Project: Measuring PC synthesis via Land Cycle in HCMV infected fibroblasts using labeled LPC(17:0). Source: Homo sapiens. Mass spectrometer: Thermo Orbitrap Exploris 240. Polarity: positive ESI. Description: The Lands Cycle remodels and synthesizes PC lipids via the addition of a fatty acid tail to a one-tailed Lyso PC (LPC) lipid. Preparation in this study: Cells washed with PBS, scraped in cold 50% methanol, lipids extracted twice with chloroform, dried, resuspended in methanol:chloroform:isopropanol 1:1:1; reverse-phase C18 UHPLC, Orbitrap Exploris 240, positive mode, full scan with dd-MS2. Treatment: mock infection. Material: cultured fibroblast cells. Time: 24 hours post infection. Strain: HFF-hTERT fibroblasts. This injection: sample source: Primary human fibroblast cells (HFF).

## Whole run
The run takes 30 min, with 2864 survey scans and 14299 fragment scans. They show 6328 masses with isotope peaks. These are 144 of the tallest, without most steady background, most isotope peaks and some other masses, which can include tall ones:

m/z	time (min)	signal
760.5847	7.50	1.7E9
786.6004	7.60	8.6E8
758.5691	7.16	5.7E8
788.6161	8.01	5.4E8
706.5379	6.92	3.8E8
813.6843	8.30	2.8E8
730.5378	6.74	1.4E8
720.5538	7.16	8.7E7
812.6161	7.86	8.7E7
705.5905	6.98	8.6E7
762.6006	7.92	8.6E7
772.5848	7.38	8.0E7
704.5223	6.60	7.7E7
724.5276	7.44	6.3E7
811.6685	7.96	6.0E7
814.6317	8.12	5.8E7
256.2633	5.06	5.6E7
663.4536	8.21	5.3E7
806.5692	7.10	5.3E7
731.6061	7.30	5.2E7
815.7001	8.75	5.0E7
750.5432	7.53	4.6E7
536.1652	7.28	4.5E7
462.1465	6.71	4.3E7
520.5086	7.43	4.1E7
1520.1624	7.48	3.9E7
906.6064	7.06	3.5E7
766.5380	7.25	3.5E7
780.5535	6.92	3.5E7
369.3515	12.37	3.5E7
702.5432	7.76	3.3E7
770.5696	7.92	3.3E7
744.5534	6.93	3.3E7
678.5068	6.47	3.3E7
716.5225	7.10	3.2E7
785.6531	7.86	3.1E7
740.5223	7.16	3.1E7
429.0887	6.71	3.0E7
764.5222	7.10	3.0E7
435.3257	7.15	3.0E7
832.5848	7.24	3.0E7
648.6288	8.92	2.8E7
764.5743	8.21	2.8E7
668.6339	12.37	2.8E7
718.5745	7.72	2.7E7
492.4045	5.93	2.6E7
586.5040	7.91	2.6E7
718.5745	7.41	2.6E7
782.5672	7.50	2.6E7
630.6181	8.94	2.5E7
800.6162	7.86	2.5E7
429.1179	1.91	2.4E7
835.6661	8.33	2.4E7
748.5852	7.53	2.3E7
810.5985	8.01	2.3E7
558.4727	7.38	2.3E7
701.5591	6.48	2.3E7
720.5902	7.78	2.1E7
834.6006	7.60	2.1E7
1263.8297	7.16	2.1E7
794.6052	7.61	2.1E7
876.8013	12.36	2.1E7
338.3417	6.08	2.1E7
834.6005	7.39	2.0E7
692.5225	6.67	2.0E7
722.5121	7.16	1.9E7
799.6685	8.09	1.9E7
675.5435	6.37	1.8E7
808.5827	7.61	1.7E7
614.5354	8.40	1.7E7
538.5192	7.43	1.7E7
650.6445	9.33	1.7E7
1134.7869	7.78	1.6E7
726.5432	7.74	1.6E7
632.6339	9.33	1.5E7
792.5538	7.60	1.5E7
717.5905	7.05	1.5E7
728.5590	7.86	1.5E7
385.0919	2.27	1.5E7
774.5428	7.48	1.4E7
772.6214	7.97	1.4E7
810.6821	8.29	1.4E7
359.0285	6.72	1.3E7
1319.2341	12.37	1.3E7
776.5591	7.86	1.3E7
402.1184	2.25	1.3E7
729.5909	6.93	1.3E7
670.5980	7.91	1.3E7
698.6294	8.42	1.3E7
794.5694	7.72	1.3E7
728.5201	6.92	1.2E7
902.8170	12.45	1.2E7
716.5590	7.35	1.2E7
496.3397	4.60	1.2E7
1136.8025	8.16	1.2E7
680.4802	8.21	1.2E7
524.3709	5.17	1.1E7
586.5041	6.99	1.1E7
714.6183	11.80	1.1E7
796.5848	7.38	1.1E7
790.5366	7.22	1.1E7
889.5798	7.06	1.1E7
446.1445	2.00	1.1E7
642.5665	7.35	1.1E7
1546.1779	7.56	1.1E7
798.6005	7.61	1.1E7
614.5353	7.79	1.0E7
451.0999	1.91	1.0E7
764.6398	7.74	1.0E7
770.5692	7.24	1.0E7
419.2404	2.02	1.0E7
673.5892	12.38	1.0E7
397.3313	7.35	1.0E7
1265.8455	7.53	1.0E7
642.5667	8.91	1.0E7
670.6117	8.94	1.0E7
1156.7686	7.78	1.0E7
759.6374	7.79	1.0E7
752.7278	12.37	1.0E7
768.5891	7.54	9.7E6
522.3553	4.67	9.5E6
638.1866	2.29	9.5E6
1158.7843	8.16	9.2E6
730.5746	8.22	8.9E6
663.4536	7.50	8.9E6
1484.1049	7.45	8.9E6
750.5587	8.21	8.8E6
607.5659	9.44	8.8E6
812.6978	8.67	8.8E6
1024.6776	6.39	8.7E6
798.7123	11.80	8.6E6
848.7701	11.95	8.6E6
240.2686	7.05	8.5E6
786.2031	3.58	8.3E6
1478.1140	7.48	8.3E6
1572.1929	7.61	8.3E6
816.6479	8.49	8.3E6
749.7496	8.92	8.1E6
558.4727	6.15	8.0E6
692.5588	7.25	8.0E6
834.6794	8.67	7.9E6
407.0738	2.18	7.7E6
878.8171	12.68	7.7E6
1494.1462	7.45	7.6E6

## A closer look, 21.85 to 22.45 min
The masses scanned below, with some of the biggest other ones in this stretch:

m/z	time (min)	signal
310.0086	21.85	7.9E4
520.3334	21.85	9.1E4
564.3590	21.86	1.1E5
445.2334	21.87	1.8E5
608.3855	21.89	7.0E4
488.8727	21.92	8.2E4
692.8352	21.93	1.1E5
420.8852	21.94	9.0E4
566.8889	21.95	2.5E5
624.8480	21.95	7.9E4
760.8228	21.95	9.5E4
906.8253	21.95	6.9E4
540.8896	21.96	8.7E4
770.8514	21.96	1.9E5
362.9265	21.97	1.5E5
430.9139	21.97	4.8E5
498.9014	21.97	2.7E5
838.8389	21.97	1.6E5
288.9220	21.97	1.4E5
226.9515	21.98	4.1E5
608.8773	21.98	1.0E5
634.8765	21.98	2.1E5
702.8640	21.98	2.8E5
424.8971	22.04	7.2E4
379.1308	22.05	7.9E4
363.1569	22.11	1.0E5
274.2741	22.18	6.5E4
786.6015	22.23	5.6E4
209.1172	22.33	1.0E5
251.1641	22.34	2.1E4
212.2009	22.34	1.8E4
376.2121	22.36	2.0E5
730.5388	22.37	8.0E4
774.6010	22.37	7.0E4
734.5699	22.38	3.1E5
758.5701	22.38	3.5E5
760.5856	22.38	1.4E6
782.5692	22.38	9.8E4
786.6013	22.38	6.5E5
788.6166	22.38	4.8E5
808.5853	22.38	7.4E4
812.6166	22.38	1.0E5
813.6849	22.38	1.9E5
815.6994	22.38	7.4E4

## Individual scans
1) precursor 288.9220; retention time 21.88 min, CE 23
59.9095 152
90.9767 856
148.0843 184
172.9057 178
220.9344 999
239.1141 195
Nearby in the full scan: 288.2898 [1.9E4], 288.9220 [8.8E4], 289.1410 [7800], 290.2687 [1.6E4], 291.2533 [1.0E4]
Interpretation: Reads as inorganic or metal-containing ion. Confidence 0.65.

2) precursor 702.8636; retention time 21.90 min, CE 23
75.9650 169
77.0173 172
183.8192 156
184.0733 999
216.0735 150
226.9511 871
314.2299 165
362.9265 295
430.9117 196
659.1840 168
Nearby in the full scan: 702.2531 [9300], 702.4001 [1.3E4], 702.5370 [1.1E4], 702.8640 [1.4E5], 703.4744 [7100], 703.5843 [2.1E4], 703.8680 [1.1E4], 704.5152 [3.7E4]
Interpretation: Reads as salt cluster ion. A better scan would help confirm this. Confidence 0.81.

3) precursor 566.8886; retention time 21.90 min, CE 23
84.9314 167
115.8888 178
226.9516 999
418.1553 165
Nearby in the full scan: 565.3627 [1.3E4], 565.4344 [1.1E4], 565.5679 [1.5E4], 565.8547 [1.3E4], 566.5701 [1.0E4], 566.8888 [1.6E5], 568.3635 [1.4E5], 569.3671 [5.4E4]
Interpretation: Reads as salt cluster ion. Confidence 0.65.

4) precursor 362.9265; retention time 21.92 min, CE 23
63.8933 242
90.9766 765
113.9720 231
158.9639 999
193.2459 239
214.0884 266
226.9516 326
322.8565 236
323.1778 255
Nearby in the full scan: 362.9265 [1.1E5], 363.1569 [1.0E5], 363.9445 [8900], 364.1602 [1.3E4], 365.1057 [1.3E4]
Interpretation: Reads as salt cluster ion. Confidence 0.97.

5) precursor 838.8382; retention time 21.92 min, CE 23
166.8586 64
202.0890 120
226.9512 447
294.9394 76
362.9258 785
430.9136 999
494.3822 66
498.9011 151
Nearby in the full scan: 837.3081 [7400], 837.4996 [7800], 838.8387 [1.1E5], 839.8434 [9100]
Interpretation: Reads as salt cluster ion. Confidence 0.71.

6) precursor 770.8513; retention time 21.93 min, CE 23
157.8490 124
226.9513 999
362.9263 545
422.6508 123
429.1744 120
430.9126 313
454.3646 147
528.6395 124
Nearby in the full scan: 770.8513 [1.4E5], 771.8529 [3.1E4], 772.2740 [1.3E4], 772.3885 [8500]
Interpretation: Reads as salt cluster ion. Confidence 0.76.

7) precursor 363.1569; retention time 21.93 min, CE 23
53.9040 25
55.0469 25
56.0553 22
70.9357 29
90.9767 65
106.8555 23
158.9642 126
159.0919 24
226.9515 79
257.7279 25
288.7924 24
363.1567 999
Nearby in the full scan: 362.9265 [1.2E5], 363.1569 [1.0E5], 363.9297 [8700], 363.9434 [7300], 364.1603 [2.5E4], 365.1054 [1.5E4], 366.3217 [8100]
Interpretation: Best ion formula, uncertain: C21H24NaO4+. This ion alone may not settle the call. The spectrum may be mixed.

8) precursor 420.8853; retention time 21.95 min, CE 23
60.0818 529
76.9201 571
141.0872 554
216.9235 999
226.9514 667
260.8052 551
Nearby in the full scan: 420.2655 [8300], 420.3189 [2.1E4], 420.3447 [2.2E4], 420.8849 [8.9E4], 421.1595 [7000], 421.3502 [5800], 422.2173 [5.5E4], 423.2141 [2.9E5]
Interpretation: Reads as inorganic or metal-containing ion. Confidence 0.65.

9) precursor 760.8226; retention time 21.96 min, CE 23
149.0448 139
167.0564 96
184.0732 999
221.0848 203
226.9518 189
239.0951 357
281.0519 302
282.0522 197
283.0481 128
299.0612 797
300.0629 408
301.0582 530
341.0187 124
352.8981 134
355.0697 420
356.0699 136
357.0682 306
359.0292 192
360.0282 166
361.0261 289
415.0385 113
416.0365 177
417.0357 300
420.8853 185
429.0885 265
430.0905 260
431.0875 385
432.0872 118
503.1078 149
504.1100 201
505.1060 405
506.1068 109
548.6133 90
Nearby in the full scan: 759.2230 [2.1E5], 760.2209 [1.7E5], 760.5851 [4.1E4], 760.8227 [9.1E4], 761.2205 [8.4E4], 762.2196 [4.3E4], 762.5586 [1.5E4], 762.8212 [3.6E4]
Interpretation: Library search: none. No confident formula. The spectrum may be mixed.

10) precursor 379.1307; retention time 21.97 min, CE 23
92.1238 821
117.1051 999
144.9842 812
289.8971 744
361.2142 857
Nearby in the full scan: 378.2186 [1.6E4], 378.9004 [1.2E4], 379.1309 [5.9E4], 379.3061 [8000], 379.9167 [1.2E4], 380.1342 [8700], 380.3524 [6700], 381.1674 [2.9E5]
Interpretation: Best ion formula, uncertain: C21H24KO4+. This ion alone may not settle the call. Some main peaks are unassigned, so the spectrum may be mixed.

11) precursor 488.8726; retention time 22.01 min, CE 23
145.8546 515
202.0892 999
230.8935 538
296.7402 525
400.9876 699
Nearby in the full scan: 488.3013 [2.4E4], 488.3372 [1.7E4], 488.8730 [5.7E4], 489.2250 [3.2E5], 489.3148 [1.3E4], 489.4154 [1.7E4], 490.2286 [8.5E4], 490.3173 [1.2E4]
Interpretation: Reads as inorganic or metal-containing ion. Confidence 0.65. The spectrum may be mixed.

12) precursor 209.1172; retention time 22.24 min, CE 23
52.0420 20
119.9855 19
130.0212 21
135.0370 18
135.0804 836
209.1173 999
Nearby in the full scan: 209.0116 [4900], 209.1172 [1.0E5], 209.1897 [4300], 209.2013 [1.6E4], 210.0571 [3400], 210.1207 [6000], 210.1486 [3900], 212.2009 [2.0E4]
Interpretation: The ion is C12H17O3+. Confidence 0.98.
Peaks: 135.0804 C9H11O+ (loss of C3H6O2); 209.1173 C12H17O3+ precursor

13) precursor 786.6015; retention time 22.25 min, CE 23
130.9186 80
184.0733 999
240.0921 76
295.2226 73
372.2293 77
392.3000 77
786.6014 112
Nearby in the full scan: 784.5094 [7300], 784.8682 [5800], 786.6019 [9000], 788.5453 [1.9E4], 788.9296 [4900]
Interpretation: Lipid: PC 36:2 (C44H84NO8P, [M+H]+). Sum composition; the individual chains are not resolved.
Peaks: 184.0733 C5H15NO4P+; 372.2293 C19H35NO4P+; 786.6014 C44H85NO8P+ precursor

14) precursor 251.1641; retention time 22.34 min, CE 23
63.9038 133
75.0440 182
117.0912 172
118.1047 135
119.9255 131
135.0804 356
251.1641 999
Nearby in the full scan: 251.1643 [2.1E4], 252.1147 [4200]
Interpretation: The ion is C15H23O3+. Confidence 1.00.
Peaks: 75.0440 C3H7O2+; 117.0912 C6H13O2+; 135.0804 C9H11O+; 251.1641 C15H23O3+ precursor

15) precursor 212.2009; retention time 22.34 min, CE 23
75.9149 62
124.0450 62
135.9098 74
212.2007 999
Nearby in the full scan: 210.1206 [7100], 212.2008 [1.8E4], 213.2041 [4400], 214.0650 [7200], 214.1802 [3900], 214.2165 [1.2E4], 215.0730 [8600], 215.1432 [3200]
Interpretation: Best ion formula, uncertain: C13H26NO+.

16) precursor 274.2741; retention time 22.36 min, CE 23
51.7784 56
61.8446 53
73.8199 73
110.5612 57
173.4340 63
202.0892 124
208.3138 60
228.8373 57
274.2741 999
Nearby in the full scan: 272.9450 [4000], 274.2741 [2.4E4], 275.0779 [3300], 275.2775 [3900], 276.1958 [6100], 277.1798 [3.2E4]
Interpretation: Best ion formula, uncertain: C16H36NO2+. A better scan would help confirm this.

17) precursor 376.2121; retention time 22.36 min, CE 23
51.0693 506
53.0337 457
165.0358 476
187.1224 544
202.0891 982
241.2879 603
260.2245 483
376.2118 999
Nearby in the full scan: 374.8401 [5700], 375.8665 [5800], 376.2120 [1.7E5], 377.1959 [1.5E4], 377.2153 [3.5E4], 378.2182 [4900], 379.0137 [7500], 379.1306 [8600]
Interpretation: Best ion formula, uncertain: C21H30NO5+. This ion alone may not settle the call. Some main peaks are unassigned, so the spectrum may be mixed.

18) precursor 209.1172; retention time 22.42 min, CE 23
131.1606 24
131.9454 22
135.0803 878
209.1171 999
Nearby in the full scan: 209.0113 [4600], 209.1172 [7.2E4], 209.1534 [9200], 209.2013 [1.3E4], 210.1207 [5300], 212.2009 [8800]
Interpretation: The ion is C12H17O3+. Confidence 0.98.
Peaks: 135.0803 C9H11O+ (loss of C3H6O2); 209.1171 C12H17O3+ precursor

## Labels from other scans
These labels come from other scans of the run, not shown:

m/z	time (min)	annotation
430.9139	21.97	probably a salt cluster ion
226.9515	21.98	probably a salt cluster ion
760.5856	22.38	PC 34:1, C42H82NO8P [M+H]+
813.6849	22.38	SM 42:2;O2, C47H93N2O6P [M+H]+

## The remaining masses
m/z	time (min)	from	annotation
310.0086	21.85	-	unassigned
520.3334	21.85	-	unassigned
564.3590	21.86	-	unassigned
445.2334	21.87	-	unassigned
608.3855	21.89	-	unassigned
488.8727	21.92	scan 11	probably an inorganic or metal-containing ion
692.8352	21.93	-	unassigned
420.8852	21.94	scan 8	probably an inorganic or metal-containing ion
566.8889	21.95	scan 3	probably a salt cluster ion
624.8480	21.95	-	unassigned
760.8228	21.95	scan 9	unassigned
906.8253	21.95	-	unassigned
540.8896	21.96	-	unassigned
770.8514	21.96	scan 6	probably a salt cluster ion
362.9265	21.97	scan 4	probably a salt cluster ion
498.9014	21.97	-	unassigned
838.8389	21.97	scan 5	probably a salt cluster ion
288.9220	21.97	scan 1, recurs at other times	probably an inorganic or metal-containing ion (perhaps background, or a peak's tail)
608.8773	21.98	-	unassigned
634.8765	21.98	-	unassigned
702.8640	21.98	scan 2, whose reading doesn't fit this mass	unassigned
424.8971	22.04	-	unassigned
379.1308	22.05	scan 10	tentatively C21H24KO4+ (the spectrum may be mixed)
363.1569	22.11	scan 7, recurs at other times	tentatively C21H24NaO4+ (the spectrum may be mixed) (perhaps background, or a peak's tail)
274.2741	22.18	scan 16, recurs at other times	tentatively C16H36NO2+ (perhaps background, or a peak's tail)
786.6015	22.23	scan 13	PC 36:2, C44H84NO8P [M+H]+
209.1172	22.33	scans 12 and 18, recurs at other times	C12H17O3+ (perhaps background, or a peak's tail)
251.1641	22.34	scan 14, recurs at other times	C15H23O3+ (perhaps background, or a peak's tail)
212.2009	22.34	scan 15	tentatively C13H26NO+
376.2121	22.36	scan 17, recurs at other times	tentatively C21H30NO5+ (the spectrum may be mixed) (perhaps background, or a peak's tail)
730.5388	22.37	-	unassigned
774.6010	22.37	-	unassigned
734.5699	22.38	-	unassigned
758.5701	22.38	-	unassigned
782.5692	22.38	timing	probably [M+Na]+ of the molecule that gives 760.5856 (PC 34:1)
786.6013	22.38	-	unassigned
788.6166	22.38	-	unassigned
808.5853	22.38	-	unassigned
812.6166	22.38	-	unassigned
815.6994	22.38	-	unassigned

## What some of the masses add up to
- At 22.38 min, 2 masses probably come from one molecule, PC 34:1 (C42H82NO8P): 760.5856 [M+H]+ and 782.5692 [M+Na]+.